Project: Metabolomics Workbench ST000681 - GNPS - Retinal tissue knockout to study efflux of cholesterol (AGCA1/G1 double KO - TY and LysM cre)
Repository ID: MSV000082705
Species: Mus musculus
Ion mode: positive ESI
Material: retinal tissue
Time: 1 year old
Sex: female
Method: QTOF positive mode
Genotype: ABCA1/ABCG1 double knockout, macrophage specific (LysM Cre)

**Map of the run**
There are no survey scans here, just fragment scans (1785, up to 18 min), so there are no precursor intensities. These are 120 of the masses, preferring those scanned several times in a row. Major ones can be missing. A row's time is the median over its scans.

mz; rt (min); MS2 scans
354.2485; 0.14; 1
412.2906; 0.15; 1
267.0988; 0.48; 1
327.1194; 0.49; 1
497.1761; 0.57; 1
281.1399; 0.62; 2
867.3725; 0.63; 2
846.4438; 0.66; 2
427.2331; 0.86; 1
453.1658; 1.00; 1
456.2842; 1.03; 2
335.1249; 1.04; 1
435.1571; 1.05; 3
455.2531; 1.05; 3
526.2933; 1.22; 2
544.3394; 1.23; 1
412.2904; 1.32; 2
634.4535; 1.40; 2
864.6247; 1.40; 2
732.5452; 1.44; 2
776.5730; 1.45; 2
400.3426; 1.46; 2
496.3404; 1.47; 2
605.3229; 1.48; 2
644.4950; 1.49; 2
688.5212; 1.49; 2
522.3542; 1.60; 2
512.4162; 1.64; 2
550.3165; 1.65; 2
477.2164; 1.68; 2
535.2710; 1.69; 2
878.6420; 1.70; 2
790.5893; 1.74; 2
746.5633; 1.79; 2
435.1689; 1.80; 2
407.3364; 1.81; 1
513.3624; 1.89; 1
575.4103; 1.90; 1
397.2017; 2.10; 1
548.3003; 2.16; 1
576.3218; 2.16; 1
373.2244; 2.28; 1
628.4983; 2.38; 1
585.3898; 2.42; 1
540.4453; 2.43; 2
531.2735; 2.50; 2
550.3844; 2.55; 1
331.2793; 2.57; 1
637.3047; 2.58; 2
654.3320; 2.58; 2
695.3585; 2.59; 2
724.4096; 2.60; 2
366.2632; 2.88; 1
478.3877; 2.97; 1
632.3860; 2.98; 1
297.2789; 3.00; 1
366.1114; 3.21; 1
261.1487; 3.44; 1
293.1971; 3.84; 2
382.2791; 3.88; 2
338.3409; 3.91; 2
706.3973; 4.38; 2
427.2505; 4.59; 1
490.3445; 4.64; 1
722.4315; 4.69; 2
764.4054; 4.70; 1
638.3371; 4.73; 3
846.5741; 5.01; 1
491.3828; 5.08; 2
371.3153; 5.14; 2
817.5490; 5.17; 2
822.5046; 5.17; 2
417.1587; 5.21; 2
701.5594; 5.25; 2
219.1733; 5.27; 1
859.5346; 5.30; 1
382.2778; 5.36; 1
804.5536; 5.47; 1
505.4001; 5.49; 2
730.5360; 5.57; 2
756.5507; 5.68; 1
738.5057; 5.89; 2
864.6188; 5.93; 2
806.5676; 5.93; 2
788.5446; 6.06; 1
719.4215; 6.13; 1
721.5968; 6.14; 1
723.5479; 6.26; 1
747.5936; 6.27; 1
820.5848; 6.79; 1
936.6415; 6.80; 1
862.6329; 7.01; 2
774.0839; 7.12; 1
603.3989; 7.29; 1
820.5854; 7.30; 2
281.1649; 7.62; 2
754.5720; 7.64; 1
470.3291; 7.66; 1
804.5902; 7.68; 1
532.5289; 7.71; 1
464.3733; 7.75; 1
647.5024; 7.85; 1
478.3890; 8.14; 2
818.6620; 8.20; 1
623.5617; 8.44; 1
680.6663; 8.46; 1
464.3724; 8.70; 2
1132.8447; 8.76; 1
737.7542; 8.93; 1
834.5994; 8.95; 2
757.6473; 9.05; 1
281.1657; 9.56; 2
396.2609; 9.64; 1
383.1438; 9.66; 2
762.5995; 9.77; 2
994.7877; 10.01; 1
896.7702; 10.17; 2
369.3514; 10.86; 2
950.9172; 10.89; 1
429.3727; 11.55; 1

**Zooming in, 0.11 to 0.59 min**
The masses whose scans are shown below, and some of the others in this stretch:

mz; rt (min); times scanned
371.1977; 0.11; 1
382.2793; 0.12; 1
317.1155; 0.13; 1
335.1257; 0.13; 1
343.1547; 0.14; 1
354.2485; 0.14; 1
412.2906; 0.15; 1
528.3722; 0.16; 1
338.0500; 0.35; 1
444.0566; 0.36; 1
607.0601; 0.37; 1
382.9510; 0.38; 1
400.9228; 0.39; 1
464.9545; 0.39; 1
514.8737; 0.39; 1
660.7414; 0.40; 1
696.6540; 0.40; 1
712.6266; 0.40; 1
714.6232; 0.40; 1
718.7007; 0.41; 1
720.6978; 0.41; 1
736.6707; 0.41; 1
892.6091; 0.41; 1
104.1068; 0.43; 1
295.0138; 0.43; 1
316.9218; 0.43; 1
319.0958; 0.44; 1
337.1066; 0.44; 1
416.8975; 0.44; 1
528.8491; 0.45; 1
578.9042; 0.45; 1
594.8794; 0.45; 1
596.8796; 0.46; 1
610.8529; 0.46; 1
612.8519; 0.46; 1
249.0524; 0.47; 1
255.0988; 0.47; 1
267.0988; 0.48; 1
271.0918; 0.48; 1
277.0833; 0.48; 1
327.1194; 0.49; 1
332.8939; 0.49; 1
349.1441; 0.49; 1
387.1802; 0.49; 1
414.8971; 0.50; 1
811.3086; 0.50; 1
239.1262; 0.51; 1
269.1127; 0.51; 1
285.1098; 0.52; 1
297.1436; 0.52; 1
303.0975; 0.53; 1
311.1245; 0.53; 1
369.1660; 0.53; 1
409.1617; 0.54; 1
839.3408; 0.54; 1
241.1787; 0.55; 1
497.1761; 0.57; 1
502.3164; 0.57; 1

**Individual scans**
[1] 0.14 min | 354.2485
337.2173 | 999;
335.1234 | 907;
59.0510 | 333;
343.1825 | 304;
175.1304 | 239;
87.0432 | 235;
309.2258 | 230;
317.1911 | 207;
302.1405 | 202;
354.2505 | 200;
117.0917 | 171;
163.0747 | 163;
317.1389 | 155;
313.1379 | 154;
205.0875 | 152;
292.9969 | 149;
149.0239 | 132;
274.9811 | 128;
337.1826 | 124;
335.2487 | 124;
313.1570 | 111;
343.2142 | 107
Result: Neutral losses: CH3NO to 309.2258. Best ion formula, uncertain: C16H36NO7+. The call may need more than this one scan. Some main peaks are unassigned, so the spectrum may be mixed.

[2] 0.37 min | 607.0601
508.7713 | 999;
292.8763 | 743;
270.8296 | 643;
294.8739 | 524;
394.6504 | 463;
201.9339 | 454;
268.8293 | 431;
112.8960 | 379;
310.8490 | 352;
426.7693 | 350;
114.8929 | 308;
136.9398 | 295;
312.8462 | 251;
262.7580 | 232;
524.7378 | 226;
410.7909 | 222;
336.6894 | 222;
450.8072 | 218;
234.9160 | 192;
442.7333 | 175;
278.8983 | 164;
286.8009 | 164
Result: Likely inorganic or metal-containing ion.

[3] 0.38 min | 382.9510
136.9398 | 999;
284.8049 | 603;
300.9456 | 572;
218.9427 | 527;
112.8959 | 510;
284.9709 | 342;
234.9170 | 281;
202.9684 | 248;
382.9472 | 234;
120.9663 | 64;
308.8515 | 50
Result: Likely inorganic or metal-containing ion.

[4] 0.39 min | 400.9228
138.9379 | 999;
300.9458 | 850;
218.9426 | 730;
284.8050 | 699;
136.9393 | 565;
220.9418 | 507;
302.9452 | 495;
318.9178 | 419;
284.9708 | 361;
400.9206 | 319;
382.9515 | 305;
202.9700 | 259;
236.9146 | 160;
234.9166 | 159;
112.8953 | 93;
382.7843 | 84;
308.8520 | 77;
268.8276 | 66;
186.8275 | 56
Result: Likely inorganic or metal-containing ion.

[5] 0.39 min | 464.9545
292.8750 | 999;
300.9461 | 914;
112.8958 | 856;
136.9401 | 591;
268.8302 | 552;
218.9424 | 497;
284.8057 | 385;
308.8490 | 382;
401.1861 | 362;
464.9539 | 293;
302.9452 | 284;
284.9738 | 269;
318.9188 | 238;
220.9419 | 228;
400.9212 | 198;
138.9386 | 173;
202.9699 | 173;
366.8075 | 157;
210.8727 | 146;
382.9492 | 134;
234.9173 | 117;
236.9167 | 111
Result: Likely inorganic or metal-containing ion.

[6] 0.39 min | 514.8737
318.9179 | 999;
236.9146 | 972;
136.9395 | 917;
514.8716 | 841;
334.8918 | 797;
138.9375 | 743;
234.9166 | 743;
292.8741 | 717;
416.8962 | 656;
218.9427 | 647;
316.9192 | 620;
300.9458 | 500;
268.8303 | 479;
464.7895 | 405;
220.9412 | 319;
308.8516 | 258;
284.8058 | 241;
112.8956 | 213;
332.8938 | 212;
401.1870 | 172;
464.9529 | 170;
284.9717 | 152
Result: Likely inorganic or metal-containing ion.

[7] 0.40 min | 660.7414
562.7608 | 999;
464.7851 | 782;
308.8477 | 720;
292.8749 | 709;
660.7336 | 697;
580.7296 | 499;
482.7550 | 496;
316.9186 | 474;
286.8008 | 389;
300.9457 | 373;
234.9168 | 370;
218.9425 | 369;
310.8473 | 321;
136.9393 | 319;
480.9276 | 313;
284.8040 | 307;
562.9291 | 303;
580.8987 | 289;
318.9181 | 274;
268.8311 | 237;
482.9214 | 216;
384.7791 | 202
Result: Likely inorganic or metal-containing ion.

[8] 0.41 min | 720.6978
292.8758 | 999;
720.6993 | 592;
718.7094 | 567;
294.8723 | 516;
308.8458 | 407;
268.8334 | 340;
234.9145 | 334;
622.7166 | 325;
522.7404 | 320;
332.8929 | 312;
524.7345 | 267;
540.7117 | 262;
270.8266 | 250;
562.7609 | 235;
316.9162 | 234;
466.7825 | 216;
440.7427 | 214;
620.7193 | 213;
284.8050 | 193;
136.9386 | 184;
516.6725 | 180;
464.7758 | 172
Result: Best ion formula, uncertain: C48H91NNaO+. Some main peaks are unassigned, so the spectrum may be mixed.

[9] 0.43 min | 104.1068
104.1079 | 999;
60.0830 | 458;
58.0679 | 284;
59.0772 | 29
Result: Best ion formula, uncertain: C5H14NO+. This scan alone may not settle the call.

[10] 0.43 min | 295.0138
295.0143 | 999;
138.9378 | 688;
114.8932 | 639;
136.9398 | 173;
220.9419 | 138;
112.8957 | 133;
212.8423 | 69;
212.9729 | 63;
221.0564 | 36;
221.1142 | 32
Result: Likely inorganic or metal-containing ion.

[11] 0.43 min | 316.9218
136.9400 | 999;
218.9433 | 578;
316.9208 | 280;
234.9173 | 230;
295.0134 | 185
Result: Probably not a sample metabolite as such: salt cluster ion, C4H9O8PNaK2+.

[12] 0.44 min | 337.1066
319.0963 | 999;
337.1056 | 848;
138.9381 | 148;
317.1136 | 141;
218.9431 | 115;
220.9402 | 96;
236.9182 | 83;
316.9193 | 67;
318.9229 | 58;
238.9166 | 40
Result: Neutral losses: H2O to 319.0963. Ranked ion formulas (unconfirmed): C20H17O5+ 0.46.

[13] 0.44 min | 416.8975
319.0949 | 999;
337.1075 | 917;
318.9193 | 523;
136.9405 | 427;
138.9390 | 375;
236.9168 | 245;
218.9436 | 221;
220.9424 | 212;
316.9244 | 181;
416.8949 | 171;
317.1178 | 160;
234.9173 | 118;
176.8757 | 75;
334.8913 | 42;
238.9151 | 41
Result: Likely inorganic or metal-containing ion.

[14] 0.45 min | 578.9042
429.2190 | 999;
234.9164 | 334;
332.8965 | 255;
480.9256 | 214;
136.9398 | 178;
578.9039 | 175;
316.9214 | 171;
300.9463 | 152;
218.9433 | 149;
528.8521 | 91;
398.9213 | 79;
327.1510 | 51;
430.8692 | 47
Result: Likely inorganic or metal-containing ion.

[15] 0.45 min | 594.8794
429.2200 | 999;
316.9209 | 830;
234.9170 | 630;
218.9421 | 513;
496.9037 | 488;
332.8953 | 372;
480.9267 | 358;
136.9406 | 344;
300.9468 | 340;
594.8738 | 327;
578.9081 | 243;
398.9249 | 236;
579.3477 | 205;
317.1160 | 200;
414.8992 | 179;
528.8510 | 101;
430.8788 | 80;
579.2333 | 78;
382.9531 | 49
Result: Likely inorganic or metal-containing ion.

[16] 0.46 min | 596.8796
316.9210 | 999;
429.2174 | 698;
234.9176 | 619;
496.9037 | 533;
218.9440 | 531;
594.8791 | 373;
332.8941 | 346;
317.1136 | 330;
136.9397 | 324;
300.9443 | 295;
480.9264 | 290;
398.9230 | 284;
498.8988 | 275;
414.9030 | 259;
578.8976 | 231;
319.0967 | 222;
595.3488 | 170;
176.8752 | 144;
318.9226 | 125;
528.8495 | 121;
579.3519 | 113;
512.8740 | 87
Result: Likely inorganic or metal-containing ion. This scan alone may not settle the call.

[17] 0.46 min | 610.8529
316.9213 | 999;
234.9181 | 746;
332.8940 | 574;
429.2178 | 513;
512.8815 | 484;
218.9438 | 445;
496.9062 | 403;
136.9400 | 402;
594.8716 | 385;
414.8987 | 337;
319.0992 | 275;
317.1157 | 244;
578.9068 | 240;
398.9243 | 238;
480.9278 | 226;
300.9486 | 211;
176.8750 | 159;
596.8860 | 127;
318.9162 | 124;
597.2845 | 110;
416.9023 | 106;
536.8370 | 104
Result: Likely inorganic or metal-containing ion. This scan alone may not settle the call.

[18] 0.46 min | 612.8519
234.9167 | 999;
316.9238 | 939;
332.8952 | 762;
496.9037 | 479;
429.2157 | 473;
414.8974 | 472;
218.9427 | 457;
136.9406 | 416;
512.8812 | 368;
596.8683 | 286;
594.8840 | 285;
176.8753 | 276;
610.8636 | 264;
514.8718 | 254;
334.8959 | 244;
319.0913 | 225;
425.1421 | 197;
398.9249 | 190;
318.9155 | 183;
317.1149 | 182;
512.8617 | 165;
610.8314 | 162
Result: Ranked ion formulas (unconfirmed): C12H13BrCl2KN2O15+ 0.56. The first would be C12H13BrCl2N2O15 as [M+K]+.

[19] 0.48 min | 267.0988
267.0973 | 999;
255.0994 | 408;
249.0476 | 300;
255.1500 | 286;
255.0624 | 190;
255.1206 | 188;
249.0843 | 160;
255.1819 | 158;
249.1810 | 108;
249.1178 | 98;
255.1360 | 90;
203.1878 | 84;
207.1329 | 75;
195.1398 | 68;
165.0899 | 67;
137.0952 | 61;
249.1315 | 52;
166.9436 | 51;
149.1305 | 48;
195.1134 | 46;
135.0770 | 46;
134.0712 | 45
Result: Unknown.

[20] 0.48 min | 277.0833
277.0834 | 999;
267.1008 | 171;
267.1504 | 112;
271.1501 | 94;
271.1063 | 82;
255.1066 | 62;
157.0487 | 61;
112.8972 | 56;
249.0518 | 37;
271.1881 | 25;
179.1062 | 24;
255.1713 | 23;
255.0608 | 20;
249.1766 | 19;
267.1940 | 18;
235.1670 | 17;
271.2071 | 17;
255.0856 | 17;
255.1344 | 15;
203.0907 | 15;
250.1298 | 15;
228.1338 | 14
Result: Neutral losses: C2H4 to 249.0518, H3PO4 to 179.1062.

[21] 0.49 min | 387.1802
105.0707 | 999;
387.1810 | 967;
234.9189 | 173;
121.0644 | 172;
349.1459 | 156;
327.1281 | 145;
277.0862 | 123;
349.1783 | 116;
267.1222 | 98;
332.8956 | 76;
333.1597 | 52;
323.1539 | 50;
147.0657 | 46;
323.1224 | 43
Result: Best ion formula, uncertain: C22H27O6+.
Ranked candidates for C22H26O6 [M+H]+: Cc1ccc(C2OC3COC(c4ccc(C)cc4)OC3C(C(O)CO)O2)cc1, p=0.48 | none of these, p=0.52

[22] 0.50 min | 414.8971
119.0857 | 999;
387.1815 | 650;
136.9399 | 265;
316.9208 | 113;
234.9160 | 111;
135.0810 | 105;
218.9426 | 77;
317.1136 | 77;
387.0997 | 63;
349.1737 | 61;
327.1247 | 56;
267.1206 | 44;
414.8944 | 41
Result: Neutral losses: H3PO4 to 316.9208. Low-mass fragments fit 135.0810 C9H11O+, 119.0857 C9H11+.

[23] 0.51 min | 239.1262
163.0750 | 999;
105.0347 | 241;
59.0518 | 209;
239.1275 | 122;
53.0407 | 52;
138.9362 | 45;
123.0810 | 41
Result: Ion C13H19O4+, likely [M+H]+ of C13H18O4; structure open. This scan alone may not settle the call.
Ranked candidates for C13H18O4 [M+H]+: 2-[2-(2-methoxyethoxy)ethoxy]-1-phenylethanone, COCCOCCOCC(=O)c1ccccc1, p=0.11 | 1-(2-hydroxypropoxy)propan-2-yl benzoate, CC(O)COCC(C)OC(=O)c1ccccc1, p=0.07 | none of these, p=0.82

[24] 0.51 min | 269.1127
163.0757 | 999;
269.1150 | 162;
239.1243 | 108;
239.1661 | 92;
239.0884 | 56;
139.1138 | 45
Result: Best ion formula, uncertain: C12H17N2O5+.

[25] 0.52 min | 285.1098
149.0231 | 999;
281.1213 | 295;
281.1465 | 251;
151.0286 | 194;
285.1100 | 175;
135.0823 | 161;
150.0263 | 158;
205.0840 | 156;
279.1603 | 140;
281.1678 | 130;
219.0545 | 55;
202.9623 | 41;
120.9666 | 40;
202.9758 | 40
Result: Best ion formula, uncertain: C15H18NaO4+.

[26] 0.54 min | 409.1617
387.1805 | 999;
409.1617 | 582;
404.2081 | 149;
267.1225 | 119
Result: Best ion formula, uncertain: C22H26NaO6+. This ion alone may not settle the call. Some main peaks are unassigned, so the spectrum may be mixed.

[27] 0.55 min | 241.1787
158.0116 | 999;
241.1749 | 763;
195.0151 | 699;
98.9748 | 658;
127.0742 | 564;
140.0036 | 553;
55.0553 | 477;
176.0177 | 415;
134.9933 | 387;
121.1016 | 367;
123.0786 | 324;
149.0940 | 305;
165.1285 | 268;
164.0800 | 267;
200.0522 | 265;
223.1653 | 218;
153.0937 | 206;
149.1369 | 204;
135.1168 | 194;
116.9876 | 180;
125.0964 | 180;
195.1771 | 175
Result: Low-mass fragments fit 135.1168 C10H15+, 125.0964 C8H13O+, 121.1016 C9H13+.

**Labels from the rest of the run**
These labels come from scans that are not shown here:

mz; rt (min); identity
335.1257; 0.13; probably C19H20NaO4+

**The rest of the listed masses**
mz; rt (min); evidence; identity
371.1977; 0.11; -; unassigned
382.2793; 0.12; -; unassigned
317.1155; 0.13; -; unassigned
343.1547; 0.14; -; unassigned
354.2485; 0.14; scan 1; tentatively C16H36NO7+ (the spectrum may be mixed)
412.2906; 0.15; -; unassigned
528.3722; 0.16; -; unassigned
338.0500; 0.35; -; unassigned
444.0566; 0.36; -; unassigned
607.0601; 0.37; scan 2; probably an inorganic or metal-containing ion
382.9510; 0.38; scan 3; probably an inorganic or metal-containing ion
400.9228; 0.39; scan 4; probably an inorganic or metal-containing ion
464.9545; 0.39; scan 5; probably an inorganic or metal-containing ion
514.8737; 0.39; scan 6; probably an inorganic or metal-containing ion
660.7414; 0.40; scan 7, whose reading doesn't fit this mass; unassigned
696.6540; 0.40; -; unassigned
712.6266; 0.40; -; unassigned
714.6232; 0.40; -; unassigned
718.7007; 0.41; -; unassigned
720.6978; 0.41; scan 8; tentatively C48H91NNaO+ (the spectrum may be mixed)
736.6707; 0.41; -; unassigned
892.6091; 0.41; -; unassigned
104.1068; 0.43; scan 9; tentatively C5H14NO+
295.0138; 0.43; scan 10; probably an inorganic or metal-containing ion
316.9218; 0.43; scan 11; probably a salt cluster ion
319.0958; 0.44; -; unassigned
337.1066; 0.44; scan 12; unassigned
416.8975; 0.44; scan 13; probably an inorganic or metal-containing ion
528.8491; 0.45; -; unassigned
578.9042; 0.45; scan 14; probably an inorganic or metal-containing ion
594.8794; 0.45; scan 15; probably an inorganic or metal-containing ion
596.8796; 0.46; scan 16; probably an inorganic or metal-containing ion
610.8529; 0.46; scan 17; probably an inorganic or metal-containing ion
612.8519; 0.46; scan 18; unassigned
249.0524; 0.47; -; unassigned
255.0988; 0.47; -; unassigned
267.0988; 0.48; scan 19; unassigned
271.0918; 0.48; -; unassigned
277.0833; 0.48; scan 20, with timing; probably [M+K]+ of the molecule that gives 239.1262 (C13H18O4)
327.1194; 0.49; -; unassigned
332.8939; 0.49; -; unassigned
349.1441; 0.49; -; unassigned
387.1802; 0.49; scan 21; tentatively C22H27O6+
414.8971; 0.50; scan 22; unassigned
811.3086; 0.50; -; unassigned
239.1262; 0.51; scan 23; probably C13H18O4 [M+H]+
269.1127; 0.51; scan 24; tentatively C12H17N2O5+
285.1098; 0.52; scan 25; tentatively C15H18NaO4+
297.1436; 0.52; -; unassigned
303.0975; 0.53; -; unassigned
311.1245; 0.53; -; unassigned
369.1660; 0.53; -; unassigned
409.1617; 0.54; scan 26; tentatively C22H26NaO6+ (the spectrum may be mixed)
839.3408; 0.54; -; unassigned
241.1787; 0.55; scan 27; unassigned
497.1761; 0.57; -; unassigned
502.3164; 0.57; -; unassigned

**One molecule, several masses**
- At 0.51 min, 2 masses probably come from one molecule, C13H18O4: 239.1262 [M+H]+ and 277.0833 [M+K]+.